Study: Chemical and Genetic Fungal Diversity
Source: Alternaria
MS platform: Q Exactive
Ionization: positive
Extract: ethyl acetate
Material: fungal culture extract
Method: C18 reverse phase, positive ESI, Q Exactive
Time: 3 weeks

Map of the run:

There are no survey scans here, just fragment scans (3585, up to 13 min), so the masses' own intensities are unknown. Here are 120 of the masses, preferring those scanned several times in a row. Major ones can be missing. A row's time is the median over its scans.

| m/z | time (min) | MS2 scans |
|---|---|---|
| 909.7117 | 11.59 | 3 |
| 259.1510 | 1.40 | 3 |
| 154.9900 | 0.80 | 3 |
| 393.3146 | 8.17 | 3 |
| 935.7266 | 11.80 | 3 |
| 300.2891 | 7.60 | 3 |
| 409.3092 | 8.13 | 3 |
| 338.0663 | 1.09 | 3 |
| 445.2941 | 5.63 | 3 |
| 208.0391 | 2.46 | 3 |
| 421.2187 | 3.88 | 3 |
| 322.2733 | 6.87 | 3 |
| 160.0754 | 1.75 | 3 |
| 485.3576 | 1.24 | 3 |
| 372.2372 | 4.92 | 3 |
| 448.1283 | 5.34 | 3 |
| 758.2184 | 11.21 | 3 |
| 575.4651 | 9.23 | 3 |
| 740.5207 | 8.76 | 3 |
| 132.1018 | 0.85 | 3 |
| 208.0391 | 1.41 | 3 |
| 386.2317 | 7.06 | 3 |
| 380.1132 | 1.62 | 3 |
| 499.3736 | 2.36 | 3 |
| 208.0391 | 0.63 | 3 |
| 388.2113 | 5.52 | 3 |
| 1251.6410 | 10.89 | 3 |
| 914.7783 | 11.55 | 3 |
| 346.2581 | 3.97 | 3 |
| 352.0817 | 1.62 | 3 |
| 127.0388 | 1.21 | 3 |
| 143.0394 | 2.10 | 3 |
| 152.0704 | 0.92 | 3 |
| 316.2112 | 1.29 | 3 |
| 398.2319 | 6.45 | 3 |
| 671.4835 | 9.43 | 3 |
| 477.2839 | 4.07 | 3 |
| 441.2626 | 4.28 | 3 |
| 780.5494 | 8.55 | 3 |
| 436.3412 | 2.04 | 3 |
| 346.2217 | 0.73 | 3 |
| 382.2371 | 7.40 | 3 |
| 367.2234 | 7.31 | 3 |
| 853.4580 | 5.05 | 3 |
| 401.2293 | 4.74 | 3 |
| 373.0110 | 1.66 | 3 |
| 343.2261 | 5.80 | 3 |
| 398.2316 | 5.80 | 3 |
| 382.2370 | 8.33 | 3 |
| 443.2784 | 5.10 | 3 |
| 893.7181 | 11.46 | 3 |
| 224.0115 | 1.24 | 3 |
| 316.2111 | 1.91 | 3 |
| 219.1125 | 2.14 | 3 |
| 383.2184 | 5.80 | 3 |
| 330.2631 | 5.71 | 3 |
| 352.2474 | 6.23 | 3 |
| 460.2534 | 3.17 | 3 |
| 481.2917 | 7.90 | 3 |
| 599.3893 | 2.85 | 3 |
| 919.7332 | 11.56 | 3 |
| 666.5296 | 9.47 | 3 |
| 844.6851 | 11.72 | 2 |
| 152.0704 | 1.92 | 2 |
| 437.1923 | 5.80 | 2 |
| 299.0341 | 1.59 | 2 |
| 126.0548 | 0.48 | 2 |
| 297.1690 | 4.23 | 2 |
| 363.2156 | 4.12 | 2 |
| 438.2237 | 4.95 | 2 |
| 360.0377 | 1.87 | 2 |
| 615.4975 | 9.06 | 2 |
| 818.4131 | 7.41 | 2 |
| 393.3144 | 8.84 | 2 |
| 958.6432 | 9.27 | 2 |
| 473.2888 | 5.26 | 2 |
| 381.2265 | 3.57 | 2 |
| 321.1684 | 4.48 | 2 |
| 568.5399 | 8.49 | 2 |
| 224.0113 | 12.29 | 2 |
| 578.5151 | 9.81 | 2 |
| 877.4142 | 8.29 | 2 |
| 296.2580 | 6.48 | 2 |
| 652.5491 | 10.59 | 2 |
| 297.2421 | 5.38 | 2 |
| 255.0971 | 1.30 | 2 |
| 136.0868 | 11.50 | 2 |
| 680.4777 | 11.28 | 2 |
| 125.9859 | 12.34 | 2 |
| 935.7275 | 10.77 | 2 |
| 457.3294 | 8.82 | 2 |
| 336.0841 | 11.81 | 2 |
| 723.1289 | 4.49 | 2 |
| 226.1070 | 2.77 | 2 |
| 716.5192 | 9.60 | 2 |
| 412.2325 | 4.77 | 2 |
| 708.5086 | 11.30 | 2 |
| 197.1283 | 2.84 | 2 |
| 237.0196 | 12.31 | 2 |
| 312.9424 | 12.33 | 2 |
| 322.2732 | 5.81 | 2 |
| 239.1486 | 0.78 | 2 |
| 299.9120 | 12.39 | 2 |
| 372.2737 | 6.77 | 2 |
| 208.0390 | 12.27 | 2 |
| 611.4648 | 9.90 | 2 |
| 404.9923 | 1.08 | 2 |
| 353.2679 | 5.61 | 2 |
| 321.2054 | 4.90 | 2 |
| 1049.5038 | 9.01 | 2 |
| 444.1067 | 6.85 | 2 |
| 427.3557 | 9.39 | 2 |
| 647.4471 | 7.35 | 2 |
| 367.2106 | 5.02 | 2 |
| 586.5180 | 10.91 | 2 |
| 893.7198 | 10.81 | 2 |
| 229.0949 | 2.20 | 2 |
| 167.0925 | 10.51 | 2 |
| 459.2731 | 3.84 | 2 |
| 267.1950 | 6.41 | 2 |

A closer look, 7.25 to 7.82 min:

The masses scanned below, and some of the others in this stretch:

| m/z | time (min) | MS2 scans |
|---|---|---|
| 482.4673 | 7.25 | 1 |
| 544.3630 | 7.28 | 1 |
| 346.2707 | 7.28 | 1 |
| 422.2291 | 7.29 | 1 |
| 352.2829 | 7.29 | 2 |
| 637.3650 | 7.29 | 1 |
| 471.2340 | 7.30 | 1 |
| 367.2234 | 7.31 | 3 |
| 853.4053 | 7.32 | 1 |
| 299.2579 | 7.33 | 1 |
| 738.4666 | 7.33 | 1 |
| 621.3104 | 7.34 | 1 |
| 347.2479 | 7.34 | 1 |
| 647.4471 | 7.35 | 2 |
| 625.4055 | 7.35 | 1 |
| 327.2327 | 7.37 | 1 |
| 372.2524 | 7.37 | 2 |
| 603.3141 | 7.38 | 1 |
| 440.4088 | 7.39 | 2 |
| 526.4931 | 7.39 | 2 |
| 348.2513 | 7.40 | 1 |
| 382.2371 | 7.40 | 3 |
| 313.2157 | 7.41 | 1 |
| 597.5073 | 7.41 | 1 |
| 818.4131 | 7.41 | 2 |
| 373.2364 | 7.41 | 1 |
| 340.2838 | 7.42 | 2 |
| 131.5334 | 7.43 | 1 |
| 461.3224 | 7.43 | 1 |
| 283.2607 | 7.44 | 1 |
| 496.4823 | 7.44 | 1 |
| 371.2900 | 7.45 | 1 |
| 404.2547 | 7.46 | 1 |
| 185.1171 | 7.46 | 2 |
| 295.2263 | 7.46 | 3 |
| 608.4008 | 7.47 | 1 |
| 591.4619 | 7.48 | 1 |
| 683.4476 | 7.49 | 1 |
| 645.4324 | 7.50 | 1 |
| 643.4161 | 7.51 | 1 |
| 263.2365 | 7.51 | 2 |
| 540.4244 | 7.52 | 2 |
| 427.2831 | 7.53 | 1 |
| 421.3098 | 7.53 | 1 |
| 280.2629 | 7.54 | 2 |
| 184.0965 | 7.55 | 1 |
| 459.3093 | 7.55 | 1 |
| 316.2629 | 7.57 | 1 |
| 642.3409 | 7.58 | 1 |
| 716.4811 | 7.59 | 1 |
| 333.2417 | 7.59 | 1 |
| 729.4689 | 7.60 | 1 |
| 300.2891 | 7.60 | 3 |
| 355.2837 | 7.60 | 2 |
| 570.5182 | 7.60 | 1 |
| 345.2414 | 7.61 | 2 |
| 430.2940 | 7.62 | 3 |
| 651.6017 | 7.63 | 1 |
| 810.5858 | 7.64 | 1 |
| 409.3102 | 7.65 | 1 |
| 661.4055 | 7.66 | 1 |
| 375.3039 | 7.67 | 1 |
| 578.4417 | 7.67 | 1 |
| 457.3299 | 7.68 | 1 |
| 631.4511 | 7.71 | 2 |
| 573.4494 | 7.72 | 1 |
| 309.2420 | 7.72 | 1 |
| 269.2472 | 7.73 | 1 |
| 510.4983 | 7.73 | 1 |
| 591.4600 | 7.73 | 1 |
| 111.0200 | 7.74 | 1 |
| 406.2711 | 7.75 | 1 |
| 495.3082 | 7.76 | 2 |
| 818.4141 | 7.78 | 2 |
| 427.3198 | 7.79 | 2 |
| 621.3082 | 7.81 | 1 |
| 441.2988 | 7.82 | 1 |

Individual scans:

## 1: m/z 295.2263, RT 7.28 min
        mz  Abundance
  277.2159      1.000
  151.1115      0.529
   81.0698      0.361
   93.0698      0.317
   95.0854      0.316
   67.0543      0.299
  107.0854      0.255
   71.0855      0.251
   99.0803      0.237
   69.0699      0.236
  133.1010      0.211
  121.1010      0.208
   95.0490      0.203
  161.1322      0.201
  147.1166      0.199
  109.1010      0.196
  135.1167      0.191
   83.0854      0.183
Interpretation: Composition C18H31O3+; not identified further. Class: Fatty Acyls.
Assigned peaks:
67.0543 = C5H7+
69.0699 = C5H9+
71.0855 = C5H11+
81.0698 = C6H9+
83.0854 = C6H11+
93.0698 = C7H9+
95.0490 = C6H7O+
95.0854 = C7H11+
99.0803 = C6H11O+
107.0854 = C8H11+
109.1010 = C8H13+
133.1010 = C10H13+
135.1167 = C10H15+
147.1166 = C11H15+
151.1115 = C10H15O+
161.1322 = C12H17+
277.2159 = C18H29O2+ loss of H2O

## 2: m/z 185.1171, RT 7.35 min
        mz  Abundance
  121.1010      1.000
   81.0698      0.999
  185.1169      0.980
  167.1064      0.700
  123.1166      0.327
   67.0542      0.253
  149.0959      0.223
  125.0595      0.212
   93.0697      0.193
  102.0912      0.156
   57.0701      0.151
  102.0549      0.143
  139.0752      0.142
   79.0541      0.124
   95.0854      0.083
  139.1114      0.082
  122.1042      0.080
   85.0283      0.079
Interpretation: Likely formula C10H16O3 ([M+H]+, ion C10H17O3+).
Assigned peaks:
57.0701 = C4H9+
67.0542 = C5H7+
79.0541 = C6H7+
81.0698 = C6H9+
85.0283 = C4H5O2+
93.0697 = C7H9+ loss of C3H8O3
95.0854 = C7H11+ loss of C3H6O3
123.1166 = C9H15+ loss of CH2O3
125.0595 = C7H9O2+ loss of C3H8O
139.0752 = C8H11O2+ loss of C2H6O
139.1114 = C9H15O+ loss of CH2O2
149.0959 = C10H13O+ loss of 2 H2O
167.1064 = C10H15O2+ loss of H2O
185.1169 = C10H17O3+ (precursor)

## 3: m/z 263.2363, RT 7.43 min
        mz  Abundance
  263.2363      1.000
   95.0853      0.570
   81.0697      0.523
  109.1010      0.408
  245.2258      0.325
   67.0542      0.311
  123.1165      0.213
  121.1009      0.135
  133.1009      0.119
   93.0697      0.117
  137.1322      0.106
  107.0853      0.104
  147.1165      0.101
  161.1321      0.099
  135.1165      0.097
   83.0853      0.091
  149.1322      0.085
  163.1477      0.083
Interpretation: Composition C18H31O+; not identified further. Class: Fatty Acyls.
Assigned peaks:
67.0542 = C5H7+
81.0697 = C6H9+
83.0853 = C6H11+
93.0697 = C7H9+
95.0853 = C7H11+
107.0853 = C8H11+
109.1010 = C8H13+
123.1165 = C9H15+
133.1009 = C10H13+
135.1165 = C10H15+
137.1322 = C10H17+
147.1165 = C11H15+
149.1322 = C11H17+
161.1321 = C12H17+
163.1477 = C12H19+
245.2258 = C18H29+ loss of H2O
263.2363 = C18H31O+ (precursor)

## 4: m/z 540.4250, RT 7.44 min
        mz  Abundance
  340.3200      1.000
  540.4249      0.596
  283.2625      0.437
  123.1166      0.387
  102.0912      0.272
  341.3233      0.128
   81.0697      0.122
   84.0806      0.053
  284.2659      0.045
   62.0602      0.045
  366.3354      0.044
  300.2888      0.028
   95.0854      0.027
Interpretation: Composition C31H58NO6+; not identified further. Class: Fatty Acyls.
Assigned peaks:
62.0602 = C2H8NO+
81.0697 = C6H9+
84.0806 = C5H10N+
102.0912 = C5H12NO+
123.1166 = C9H15+
283.2625 = C18H35O2+
340.3200 = C21H42NO2+
366.3354 = C23H44NO2+
540.4249 = C31H58NO6+ (precursor)

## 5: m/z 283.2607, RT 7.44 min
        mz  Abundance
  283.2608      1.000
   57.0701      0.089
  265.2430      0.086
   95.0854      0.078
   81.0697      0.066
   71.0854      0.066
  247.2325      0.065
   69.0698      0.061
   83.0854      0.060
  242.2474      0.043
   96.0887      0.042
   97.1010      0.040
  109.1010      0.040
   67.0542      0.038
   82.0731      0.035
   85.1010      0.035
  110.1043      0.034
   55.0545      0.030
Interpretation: Small ions: 83.0854 C6H11+, 81.0697 C6H9+, 71.0854 C5H11+, 69.0698 C5H9+, 67.0542 C5H7+, 57.0701 C4H9+, 55.0545 C4H7+. No formula scored well. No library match.

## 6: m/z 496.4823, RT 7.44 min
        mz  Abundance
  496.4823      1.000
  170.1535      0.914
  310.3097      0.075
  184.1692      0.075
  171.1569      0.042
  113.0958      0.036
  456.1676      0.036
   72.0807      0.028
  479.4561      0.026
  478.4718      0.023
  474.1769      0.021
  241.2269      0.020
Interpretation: Likely formula C30H61N3O2 ([M+H]+, ion C30H62N3O2+). Class: Fatty Acyls.
Assigned peaks:
170.1535 = C10H20NO+
184.1692 = C11H22NO+
310.3097 = C20H40NO+
496.4823 = C30H62N3O2+ (precursor)
Possible structures for C30H61N3O2 [M+H]+ (probability):
CCCCCCCCCCCCCCCC(=O)NCCCCNCCCNC(=O)CCCCCC (in silico): 11%
something else: 89%

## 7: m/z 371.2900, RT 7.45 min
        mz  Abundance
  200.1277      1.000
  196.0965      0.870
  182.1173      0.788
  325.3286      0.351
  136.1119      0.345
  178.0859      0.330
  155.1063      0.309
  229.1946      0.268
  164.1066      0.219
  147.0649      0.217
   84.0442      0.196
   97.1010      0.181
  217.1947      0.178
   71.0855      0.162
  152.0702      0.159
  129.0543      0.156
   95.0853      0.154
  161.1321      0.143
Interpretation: Likely formula C20H35NO4 ([M+NH4]+, ion C20H39N2O4+). A better scan would help confirm this.
Assigned peaks:
71.0855 = C5H11+
84.0442 = C4H6NO+
95.0853 = C7H11+
97.1010 = C7H13+
129.0543 = C6H9O3+
136.1119 = C9H14N+
147.0649 = C6H11O4+
152.0702 = C8H10NO2+
155.1063 = C9H15O2+
161.1321 = C12H17+
164.1066 = C10H14NO+
178.0859 = C10H12NO2+
182.1173 = C10H16NO2+
196.0965 = C10H14NO3+
200.1277 = C10H18NO3+
229.1946 = C17H25+

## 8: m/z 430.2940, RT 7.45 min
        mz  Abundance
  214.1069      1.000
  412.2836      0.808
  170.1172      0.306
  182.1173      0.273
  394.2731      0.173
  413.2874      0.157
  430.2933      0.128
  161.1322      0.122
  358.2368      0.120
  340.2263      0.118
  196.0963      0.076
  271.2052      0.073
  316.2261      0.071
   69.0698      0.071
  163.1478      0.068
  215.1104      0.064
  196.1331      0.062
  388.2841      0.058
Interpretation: Level 2: C26H39NO4 | [M+H]+ | Cn1c(O)c(C(=O)C2C3C(C)CC(C)CC3C=CC2C2(C)OC2C)c(O)c1C(C)CC.
Assigned peaks:
69.0698 = C5H9+
161.1322 = C12H17+
163.1478 = C12H19+
170.1172 = C9H16NO2+ (piece *c1c(O)c(C(C)CC)n(C)c1O)
182.1173 = C10H16NO2+
196.0963 = C10H14NO3+ (piece *C(=O)c1c(O)c(C(C)CC)n(C)c1O)
196.1331 = C11H18NO2+
214.1069 = C10H16NO4+
316.2261 = C20H30NO2+
340.2263 = C22H30NO2+ loss of C4H10O2
358.2368 = C22H32NO3+ (piece *C1C=CC2CC(C)CC(C)C2C1C(=O)c1c(O)c(C(C)CC)n(C)c1O)
388.2841 = C24H38NO3+ loss of C2H2O
394.2731 = C26H36NO2+ loss of 2 H2O
412.2836 = C26H38NO3+ loss of H2O
430.2933 = C26H40NO4+ (precursor)

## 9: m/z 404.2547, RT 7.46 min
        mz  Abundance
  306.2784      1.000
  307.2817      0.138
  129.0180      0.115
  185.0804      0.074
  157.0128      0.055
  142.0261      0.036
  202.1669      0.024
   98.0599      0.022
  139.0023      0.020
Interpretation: A weak lead: FA 18:2 amide of ethanolamine phosphate, C20H38NO5P, [M+H]+.
Assigned peaks:
306.2784 = C20H36NO+ loss of H3PO4

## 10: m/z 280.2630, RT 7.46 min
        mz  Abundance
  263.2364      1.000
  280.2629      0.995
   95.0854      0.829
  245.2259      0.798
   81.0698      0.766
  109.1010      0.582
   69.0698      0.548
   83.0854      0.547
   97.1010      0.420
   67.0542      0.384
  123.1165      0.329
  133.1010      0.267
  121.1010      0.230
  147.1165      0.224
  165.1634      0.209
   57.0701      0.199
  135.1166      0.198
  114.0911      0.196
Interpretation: Composition C18H34NO+; not identified further.
Assigned peaks:
57.0701 = C4H9+
67.0542 = C5H7+
69.0698 = C5H9+
81.0698 = C6H9+
83.0854 = C6H11+
95.0854 = C7H11+
97.1010 = C7H13+
109.1010 = C8H13+
114.0911 = C6H12NO+
123.1165 = C9H15+
133.1010 = C10H13+
135.1166 = C10H15+
147.1165 = C11H15+
165.1634 = C12H21+
245.2259 = C18H29+ loss of H2O + NH3
263.2364 = C18H31O+ loss of NH3
280.2629 = C18H34NO+ (precursor)

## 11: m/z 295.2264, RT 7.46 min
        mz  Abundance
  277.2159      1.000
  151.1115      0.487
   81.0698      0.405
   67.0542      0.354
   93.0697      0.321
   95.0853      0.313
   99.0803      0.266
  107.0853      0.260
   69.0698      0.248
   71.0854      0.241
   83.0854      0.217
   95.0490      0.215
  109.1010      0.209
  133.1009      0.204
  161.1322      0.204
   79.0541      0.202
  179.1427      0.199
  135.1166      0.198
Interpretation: Composition C18H31O3+; not identified further.
Assigned peaks:
67.0542 = C5H7+
69.0698 = C5H9+
71.0854 = C5H11+
79.0541 = C6H7+
81.0698 = C6H9+
83.0854 = C6H11+
93.0697 = C7H9+
95.0490 = C6H7O+
95.0853 = C7H11+
99.0803 = C6H11O+
107.0853 = C8H11+
109.1010 = C8H13+
133.1009 = C10H13+
135.1166 = C10H15+
151.1115 = C10H15O+
161.1322 = C12H17+
179.1427 = C12H19O+
277.2159 = C18H29O2+ loss of H2O

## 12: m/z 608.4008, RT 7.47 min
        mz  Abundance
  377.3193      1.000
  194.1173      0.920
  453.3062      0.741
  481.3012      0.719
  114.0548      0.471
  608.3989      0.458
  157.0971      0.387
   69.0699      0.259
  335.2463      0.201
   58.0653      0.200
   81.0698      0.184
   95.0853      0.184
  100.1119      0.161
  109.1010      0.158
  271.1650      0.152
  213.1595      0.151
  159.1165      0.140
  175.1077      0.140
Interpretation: Likely formula C31H53N5O7 ([M+H]+, ion C31H54N5O7+). Class: Peptidomimetics.
Assigned peaks:
58.0653 = C3H8N+
69.0699 = C5H9+
81.0698 = C6H9+
95.0853 = C7H11+
100.1119 = C6H14N+
109.1010 = C8H13+
114.0548 = C5H8NO2+
157.0971 = C7H13N2O2+
159.1165 = C12H15+
175.1077 = C7H15N2O3+
194.1173 = C11H16NO2+
213.1595 = C11H21N2O2+
271.1650 = C13H23N2O4+
377.3193 = C28H41+
453.3062 = C23H41N4O5+
481.3012 = C24H41N4O6+
608.3989 = C31H54N5O7+ (precursor)
Possible structures for C31H53N5O7 [M+H]+ (probability):
CCC(C)C1NC(=O)C2CCCN2C(=O)C(C(C)CC)OC(=O)CCNC(=O)C(C)N(C)C(=O)C(C(C)CC)N(C)C1=O: 10%
CCC(C)C1N=C(O)C2CCCN2C(=O)C(CC(C)C)OC(=O)CCN=C(O)C(C)N(C)C(=O)C(C(C)CC)N(C)C1=O: 6%
something else: 84%

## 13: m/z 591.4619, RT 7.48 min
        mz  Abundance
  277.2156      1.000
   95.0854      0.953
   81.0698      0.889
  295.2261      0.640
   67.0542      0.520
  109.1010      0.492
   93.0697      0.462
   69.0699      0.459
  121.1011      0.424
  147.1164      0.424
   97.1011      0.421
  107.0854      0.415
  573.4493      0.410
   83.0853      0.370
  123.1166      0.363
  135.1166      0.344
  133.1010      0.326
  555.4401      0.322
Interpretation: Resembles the [M+H]+ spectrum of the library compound (CC(=O)OC(C)(C)C1CCC(C)(C2CCC3(C)C2CCC2C4(C)CCC(O)C(C)(C)C4CCC23C)O1, m/z 503.4095); the precursor differs by +C4H8O2. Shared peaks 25, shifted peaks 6. Formula C36H62O6, [M+H]+. The scaffold is a hypothesis.
Assigned peaks:
67.0542 = C5H7+
69.0699 = C5H9+
81.0698 = C6H9+
83.0853 = C6H11+
93.0697 = C7H9+
95.0854 = C7H11+
97.1011 = C7H13+
107.0854 = C8H11+
109.1010 = C8H13+
123.1166 = C9H15+
133.1010 = C10H13+
135.1166 = C10H15+
147.1164 = C11H15+
277.2156 = C18H29O2+
295.2261 = C18H31O3+
555.4401 = C36H59O4+ loss of 2 H2O
573.4493 = C36H61O5+ loss of H2O

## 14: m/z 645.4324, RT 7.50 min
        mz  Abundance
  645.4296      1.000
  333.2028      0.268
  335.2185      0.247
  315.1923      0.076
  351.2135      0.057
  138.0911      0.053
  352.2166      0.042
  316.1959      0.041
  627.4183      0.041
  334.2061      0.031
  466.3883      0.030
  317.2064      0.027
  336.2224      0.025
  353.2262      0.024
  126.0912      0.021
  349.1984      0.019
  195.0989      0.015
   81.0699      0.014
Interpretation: Likely formula C36H62O8 ([M+Na]+, ion C36H62NaO8+).
Assigned peaks:
81.0699 = C6H9+
195.0989 = C9H16NaO3+
315.1923 = C18H28NaO3+
333.2028 = C18H30NaO4+
335.2185 = C18H32NaO4+
349.1984 = C18H30NaO5+
351.2135 = C18H32NaO5+
353.2262 = C27H29+
645.4296 = C36H62NaO8+ (precursor)

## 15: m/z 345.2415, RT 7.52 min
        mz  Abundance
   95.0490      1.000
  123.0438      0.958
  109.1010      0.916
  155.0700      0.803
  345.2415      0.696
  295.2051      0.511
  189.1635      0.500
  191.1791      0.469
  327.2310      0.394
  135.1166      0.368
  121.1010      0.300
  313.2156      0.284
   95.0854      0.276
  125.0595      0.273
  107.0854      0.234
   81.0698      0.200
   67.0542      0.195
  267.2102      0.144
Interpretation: Composition C22H33O3+; not identified further. Class: Prenol lipids.
Assigned peaks:
67.0542 = C5H7+
81.0698 = C6H9+
95.0490 = C6H7O+
95.0854 = C7H11+
107.0854 = C8H11+
109.1010 = C8H13+
123.0438 = C7H7O2+
125.0595 = C7H9O2+
135.1166 = C10H15+
155.0700 = C8H11O3+
189.1635 = C14H21+
191.1791 = C14H23+
267.2102 = C20H27+ loss of C2H6O3
295.2051 = C21H27O+
313.2156 = C21H29O2+ loss of CH4O
327.2310 = C22H31O2+ loss of H2O
345.2415 = C22H33O3+ (precursor)

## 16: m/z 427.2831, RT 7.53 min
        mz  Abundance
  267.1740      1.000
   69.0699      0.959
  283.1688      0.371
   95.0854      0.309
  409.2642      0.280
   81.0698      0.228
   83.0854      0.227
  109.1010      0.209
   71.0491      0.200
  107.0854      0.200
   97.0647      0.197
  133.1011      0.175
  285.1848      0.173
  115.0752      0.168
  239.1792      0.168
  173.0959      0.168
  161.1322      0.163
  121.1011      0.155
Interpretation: Composition C27H39O4+; not identified further.
Assigned peaks:
69.0699 = C5H9+
71.0491 = C4H7O+
81.0698 = C6H9+
83.0854 = C6H11+
95.0854 = C7H11+
97.0647 = C6H9O+
107.0854 = C8H11+
109.1010 = C8H13+
115.0752 = C6H11O2+
133.1011 = C10H13+
161.1322 = C12H17+
173.0959 = C12H13O+
239.1792 = C18H23+
267.1740 = C19H23O+
283.1688 = C19H23O2+
285.1848 = C19H25O2+
Possible structures for C27H38O4 [M+H]+ (probability):
CC1CCC2(OC1)OC1CC3C4CC(=O)C5=CC(=O)CCC5(C)C4CCC3(C)C1C2C: 18%
something else: 82%

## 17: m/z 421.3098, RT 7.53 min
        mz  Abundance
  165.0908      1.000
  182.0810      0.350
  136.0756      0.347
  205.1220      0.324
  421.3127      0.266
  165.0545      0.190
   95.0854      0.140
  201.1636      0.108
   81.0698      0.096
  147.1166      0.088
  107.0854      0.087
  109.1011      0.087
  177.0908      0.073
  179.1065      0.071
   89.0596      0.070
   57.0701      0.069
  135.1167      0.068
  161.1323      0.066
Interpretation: Ion formula probably C29H41O2+. This ion alone may not settle the call.
Assigned peaks:
57.0701 = C4H9+
81.0698 = C6H9+
95.0854 = C7H11+
107.0854 = C8H11+
109.1011 = C8H13+
135.1167 = C10H15+
147.1166 = C11H15+
161.1323 = C12H17+
165.0908 = C10H13O2+
177.0908 = C11H13O2+
179.1065 = C11H15O2+
201.1636 = C15H21+
205.1220 = C13H17O2+
421.3127 = C29H41O2+ (precursor)

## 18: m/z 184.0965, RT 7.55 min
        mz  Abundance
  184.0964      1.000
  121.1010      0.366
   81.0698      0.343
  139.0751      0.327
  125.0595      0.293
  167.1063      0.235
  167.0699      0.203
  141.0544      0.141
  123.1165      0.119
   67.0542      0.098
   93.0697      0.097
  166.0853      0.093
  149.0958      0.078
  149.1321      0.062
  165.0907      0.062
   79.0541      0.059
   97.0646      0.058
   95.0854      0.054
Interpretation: Composition C9H14NO3+; not identified further.
Assigned peaks:
67.0542 = C5H7+
79.0541 = C6H7+
81.0698 = C6H9+
93.0697 = C7H9+ loss of C2H5NO3
95.0854 = C7H11+ loss of C2H3NO3
97.0646 = C6H9O+ loss of C3H5NO2
125.0595 = C7H9O2+ loss of C2H5NO
139.0751 = C8H11O2+ loss of CH3NO
141.0544 = C7H9O3+ loss of C2H5N
166.0853 = C9H12NO2+ loss of H2O
167.0699 = C9H11O3+ loss of NH3
184.0964 = C9H14NO3+ (precursor)
Possible structures for C9H13NO3 [M+H]+ (probability):
3-Aipta, CC(=O)C1=C(O)C(C(C)C)NC1=O: 17%
something else: 83%

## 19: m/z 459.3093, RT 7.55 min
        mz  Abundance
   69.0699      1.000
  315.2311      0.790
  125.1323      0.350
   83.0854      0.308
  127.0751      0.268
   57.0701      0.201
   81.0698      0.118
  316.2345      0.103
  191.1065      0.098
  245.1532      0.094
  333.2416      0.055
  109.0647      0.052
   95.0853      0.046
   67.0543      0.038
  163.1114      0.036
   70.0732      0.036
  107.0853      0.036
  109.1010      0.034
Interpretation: Composition C28H43O5+; not identified further. Class: Prenol lipids.
Assigned peaks:
57.0701 = C4H9+
69.0699 = C5H9+
81.0698 = C6H9+
83.0854 = C6H11+
95.0853 = C7H11+
109.0647 = C7H9O+
125.1323 = C9H17+
127.0751 = C7H11O2+
191.1065 = C12H15O2+
245.1532 = C16H21O2+
315.2311 = C21H31O2+
333.2416 = C21H33O3+

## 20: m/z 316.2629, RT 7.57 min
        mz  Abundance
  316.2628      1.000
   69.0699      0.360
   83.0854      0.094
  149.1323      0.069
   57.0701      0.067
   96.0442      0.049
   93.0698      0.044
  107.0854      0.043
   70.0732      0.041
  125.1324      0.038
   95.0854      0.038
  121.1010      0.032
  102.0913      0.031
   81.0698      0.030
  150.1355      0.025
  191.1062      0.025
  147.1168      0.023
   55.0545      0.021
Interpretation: Ion formula probably C21H34NO+.
Assigned peaks:
55.0545 = C4H7+
57.0701 = C4H9+
69.0699 = C5H9+
81.0698 = C6H9+
83.0854 = C6H11+
93.0698 = C7H9+
95.0854 = C7H11+
96.0442 = C5H6NO+
102.0913 = C5H12NO+
107.0854 = C8H11+
125.1324 = C9H17+
147.1168 = C11H15+
149.1323 = C11H17+
316.2628 = C21H34NO+ (precursor)

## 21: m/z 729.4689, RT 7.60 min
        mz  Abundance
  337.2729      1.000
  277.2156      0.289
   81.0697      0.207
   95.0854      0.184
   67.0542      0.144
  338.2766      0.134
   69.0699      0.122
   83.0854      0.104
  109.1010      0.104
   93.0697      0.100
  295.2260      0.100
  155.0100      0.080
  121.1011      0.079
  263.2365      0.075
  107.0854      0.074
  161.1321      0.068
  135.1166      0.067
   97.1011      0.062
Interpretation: Candidate ion formulas, none certain: C39H70O10P+, score 0.77; C44H66NaO7+, score 0.09. Top candidate: [M+H]+ of C39H69O10P. If C39H70O10P+: fragments: 337.2729 C21H37O3+, 295.2260 C18H31O3+, 277.2156 C18H29O2+, 263.2365 C18H31O+, 161.1321 C12H17+, 155.0100 C3H8O5P+, 135.1166 C10H15+, 109.1010 C8H13+, 107.0854 C8H11+, 97.1011 C7H13+, 95.0854 C7H11+, 93.0697 C7H9+, 83.0854 C6H11+, 81.0697 C6H9+, 69.0699 C5H9+, 67.0542 C5H7+. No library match.

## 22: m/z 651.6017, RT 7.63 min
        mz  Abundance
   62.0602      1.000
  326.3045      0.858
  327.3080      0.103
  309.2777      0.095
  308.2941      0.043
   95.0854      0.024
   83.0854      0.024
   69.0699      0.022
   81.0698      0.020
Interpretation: Composition C40H79N2O4+; not identified further. Class: Organonitrogen compounds.
Assigned peaks:
62.0602 = C2H8NO+
308.2941 = C20H38NO+
309.2777 = C20H37O2+
326.3045 = C20H40NO2+

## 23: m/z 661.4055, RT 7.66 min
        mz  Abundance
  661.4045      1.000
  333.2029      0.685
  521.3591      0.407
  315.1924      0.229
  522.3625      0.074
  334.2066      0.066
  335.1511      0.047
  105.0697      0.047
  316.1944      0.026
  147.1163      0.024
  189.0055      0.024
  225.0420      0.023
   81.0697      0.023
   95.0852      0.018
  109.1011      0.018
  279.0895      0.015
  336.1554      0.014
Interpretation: Likely formula C39H58O7 ([M+Na]+, ion C39H58NaO7+).
Assigned peaks:
105.0697 = C8H9+
315.1924 = C18H28NaO3+
333.2029 = C18H30NaO4+
521.3591 = C32H50NaO4+
661.4045 = C39H58NaO7+ (precursor)

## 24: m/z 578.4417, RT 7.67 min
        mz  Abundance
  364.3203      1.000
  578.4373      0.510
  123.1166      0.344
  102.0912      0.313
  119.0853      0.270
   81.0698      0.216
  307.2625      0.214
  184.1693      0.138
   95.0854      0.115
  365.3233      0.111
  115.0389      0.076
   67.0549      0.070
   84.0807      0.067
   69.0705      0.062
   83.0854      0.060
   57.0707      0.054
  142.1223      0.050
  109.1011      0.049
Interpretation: Ion formula probably C34H60NO6+.
Assigned peaks:
57.0707 = C4H9+
67.0549 = C5H7+
69.0705 = C5H9+
81.0698 = C6H9+
83.0854 = C6H11+
84.0807 = C5H10N+
95.0854 = C7H11+
102.0912 = C5H12NO+
109.1011 = C8H13+
115.0389 = C5H7O3+
119.0853 = C9H11+
123.1166 = C9H15+
142.1223 = C8H16NO+
184.1693 = C11H22NO+
307.2625 = C20H35O2+
364.3203 = C23H42NO2+
578.4373 = C34H60NO6+ (precursor)

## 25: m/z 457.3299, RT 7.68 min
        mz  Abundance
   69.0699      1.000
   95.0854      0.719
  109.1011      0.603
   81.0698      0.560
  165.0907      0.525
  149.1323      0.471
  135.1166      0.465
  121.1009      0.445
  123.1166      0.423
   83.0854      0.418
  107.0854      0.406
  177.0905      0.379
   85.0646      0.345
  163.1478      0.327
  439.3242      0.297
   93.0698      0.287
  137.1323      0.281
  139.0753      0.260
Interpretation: Likely formula C29H44O4 ([M+H]+, ion C29H45O4+).
Assigned peaks:
69.0699 = C5H9+
81.0698 = C6H9+
83.0854 = C6H11+
85.0646 = C5H9O+
93.0698 = C7H9+
95.0854 = C7H11+
107.0854 = C8H11+
109.1011 = C8H13+
123.1166 = C9H15+
135.1166 = C10H15+
137.1323 = C10H17+
139.0753 = C8H11O2+
149.1323 = C11H17+
163.1478 = C12H19+
165.0907 = C10H13O2+
177.0905 = C11H13O2+

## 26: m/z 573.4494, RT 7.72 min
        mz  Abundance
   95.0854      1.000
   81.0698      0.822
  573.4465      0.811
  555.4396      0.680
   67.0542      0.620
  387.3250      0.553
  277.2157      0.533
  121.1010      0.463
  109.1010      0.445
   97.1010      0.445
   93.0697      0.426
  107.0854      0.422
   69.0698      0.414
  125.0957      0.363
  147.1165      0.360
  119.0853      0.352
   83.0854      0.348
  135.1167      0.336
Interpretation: Composition C36H61O5+; not identified further. A better scan would help confirm this.
Assigned peaks:
67.0542 = C5H7+
69.0698 = C5H9+
81.0698 = C6H9+
83.0854 = C6H11+
93.0697 = C7H9+
95.0854 = C7H11+
97.1010 = C7H13+
107.0854 = C8H11+
109.1010 = C8H13+
119.0853 = C9H11+
125.0957 = C8H13O+
135.1167 = C10H15+
147.1165 = C11H15+
277.2157 = C18H29O2+
387.3250 = C26H43O2+
555.4396 = C36H59O4+ loss of H2O
573.4465 = C36H61O5+ (precursor)

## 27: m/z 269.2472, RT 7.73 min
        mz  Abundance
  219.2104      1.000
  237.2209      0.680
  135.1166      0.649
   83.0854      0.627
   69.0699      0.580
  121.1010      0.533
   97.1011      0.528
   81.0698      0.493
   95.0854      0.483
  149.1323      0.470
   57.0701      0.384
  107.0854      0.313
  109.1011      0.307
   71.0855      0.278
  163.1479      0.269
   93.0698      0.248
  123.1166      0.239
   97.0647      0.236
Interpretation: Composition C17H33O2+; not identified further.
Assigned peaks:
57.0701 = C4H9+
69.0699 = C5H9+
71.0855 = C5H11+
81.0698 = C6H9+
83.0854 = C6H11+
93.0698 = C7H9+
95.0854 = C7H11+
97.0647 = C6H9O+
97.1011 = C7H13+
107.0854 = C8H11+
109.1011 = C8H13+
123.1166 = C9H15+
135.1166 = C10H15+
219.2104 = C16H27+
237.2209 = C16H29O+ loss of CH4O
Possible structures for C17H34O3 [M+H-H2O]+ (probability):
methyl 7-hydroxyhexadecanoate, CCCCCCCCCC(O)CCCCCC(=O)OC: 7%
methyl 10-hydroxyhexadecanoate, CCCCCCC(O)CCCCCCCCC(=O)OC: 7%
methyl 8-hydroxyhexadecanoate, CCCCCCCCC(O)CCCCCCC(=O)OC: 6%
methyl 6-hydroxyhexadecanoate, CCCCCCCCCCC(O)CCCCC(=O)OC: 5%
methyl 9-hydroxyhexadecanoate, CCCCCCCC(O)CCCCCCCC(=O)OC: 3%
something else: 72%

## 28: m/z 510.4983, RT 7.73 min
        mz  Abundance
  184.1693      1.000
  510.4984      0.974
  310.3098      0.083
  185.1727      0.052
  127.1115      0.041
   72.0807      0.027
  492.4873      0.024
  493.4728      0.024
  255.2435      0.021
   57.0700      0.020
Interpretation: Likely formula C31H63N3O2 ([M+H]+, ion C31H64N3O2+). Class: Fatty Acyls.
Assigned peaks:
127.1115 = C8H15O+
184.1693 = C11H22NO+
310.3098 = C20H40NO+
510.4984 = C31H64N3O2+ (precursor)
Possible structures for C31H63N3O2 [M+H]+ (probability):
CCCCCCCCCCCCCCCC(=O)NCCCCNCCCNC(=O)CCCCCCC (in silico): 20%
something else: 80%

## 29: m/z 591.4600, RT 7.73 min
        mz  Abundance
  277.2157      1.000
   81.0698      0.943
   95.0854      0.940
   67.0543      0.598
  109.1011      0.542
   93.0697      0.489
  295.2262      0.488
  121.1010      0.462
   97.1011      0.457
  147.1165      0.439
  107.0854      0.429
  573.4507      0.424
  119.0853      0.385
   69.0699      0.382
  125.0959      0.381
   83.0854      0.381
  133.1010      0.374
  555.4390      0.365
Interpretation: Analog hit: a known compound | CC(=O)OC(C)(C)C1CCC(C)(C2CCC3(C)C2CCC2C4(C)CCC(O)C(C)(C)C4CCC23C)O1 | [M+H]+ | delta +88.0524 | +C4H8O2. 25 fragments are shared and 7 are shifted. Likely C36H62O6, observed as [M+H]+. The scaffold is a hypothesis.
Assigned peaks:
67.0543 = C5H7+
69.0699 = C5H9+
81.0698 = C6H9+
83.0854 = C6H11+
93.0697 = C7H9+
95.0854 = C7H11+
97.1011 = C7H13+
107.0854 = C8H11+
109.1011 = C8H13+
119.0853 = C9H11+
133.1010 = C10H13+
147.1165 = C11H15+
277.2157 = C18H29O2+
295.2262 = C18H31O3+
555.4390 = C36H59O4+ loss of 2 H2O
573.4507 = C36H61O5+ loss of H2O

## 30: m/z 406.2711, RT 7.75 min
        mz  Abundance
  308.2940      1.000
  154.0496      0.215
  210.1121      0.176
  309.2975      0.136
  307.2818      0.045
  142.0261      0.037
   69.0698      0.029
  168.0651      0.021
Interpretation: Likely formula C20H40NO5P ([M+H]+, ion C20H41NO5P+).
Assigned peaks:
308.2940 = C20H38NO+ loss of H3PO4

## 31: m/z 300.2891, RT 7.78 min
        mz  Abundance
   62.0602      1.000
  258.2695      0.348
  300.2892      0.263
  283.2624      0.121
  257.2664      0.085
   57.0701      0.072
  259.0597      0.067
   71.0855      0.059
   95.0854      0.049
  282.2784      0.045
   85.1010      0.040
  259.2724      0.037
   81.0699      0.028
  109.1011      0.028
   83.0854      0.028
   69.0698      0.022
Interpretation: Fragments are those of a N-acylethanolamine. Mass fits NAE 16:0, C18H37NO2, as [M+H]+.
Assigned peaks:
57.0701 = C4H9+
62.0602 = C2H8NO+
71.0855 = C5H11+
95.0854 = C7H11+
282.2784 = C18H36NO+ loss of H2O
283.2624 = C18H35O2+ loss of NH3
300.2892 = C18H38NO2+ (precursor)

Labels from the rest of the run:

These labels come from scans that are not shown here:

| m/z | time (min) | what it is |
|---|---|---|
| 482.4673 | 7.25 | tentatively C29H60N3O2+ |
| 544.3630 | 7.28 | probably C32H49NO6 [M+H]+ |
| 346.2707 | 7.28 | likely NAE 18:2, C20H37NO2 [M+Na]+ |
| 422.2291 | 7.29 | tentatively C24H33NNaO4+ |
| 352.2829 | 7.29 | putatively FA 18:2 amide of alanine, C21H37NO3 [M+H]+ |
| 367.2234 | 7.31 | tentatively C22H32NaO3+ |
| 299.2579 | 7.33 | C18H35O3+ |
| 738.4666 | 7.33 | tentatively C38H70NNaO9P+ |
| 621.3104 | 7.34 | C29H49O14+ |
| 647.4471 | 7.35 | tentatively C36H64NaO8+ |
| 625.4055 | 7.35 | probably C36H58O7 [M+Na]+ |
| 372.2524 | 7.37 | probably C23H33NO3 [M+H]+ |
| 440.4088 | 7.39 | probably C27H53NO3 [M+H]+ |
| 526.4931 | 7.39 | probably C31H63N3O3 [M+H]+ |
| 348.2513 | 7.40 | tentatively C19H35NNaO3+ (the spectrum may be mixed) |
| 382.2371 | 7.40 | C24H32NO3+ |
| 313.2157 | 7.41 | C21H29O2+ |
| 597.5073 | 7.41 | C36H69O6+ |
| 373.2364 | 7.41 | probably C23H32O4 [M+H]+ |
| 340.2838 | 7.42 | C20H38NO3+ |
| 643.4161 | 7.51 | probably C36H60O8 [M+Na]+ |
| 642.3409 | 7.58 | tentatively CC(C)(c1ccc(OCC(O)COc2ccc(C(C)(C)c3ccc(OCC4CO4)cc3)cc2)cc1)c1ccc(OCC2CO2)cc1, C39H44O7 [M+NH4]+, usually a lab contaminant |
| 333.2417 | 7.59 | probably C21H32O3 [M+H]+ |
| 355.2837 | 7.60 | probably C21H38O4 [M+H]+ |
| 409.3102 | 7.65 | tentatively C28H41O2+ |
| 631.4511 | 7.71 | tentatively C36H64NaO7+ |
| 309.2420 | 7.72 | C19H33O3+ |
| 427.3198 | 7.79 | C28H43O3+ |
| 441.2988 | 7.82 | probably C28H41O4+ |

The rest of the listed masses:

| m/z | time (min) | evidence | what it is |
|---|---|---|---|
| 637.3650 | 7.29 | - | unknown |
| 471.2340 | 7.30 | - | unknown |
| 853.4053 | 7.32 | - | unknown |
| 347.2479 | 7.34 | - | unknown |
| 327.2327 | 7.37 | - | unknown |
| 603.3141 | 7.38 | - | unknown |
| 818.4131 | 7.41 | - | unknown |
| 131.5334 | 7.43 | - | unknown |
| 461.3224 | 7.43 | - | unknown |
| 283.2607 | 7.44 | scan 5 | unknown |
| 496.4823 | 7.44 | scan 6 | probably C30H61N3O2 [M+H]+ |
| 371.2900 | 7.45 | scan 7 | probably C20H35NO4 [M+NH4]+ |
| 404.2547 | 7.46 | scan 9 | tentatively FA 18:2 amide of ethanolamine phosphate, C20H38NO5P [M+H]+ |
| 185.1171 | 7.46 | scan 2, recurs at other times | probably C10H16O3 [M+H]+ (perhaps background, or a peak's tail) |
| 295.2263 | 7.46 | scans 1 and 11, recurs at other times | C18H31O3+ (perhaps background, or a peak's tail) |
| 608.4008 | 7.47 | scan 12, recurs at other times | probably C31H53N5O7 [M+H]+ (perhaps background, or a peak's tail) |
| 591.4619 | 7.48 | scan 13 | probably C36H62O6 [M+H]+ |
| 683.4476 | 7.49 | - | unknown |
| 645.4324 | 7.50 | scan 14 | probably C36H62O8 [M+Na]+ |
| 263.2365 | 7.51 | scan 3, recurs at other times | C18H31O+ (perhaps background, or a peak's tail) |
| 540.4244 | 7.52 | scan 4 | C31H58NO6+ |
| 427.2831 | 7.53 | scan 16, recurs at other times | C27H39O4+ (perhaps background, or a peak's tail) |
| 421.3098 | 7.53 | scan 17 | tentatively C29H41O2+ |
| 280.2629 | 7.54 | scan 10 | C18H34NO+ |
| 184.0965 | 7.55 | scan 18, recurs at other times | C9H14NO3+ (perhaps background, or a peak's tail) |
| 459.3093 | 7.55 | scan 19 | C28H43O5+ |
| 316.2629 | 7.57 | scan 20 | tentatively C21H34NO+ |
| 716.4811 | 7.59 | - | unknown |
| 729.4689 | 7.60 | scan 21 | unknown |
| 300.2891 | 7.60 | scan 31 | NAE 16:0, C18H37NO2 [M+H]+ |
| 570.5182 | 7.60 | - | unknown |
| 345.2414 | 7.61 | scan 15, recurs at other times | C22H33O3+ (perhaps background, or a peak's tail) |
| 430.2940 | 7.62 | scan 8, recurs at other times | putatively CCC(C)c1c(O)c(C(=O)C2C3C(C)CC(C)CC3C=CC2C2(C)OC2C)c(O)n1C, C26H39NO4 [M+H]+ (perhaps background, or a peak's tail) |
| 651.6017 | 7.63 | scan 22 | C40H79N2O4+ |
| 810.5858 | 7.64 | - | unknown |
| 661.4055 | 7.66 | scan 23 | probably C39H58O7 [M+Na]+ |
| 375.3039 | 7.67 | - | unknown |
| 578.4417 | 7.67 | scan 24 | tentatively C34H60NO6+ |
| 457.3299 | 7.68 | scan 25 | probably C29H44O4 [M+H]+ |
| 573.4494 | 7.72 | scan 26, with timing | probably [M+H-H2O]+ of the molecule that gives 591.4600 (C36H62O6) |
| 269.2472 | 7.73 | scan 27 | C17H33O2+ |
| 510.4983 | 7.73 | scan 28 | probably C31H63N3O2 [M+H]+ |
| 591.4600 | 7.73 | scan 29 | probably C36H62O6 [M+H]+ |
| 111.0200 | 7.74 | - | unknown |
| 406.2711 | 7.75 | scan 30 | probably C20H40NO5P [M+H]+ |
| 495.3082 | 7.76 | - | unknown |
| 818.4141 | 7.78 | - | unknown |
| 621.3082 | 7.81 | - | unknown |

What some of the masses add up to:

- At 7.73 min, 2 masses probably come from one molecule, C36H62O6: 591.4600 [M+H]+ and 573.4494 [M+H-H2O]+.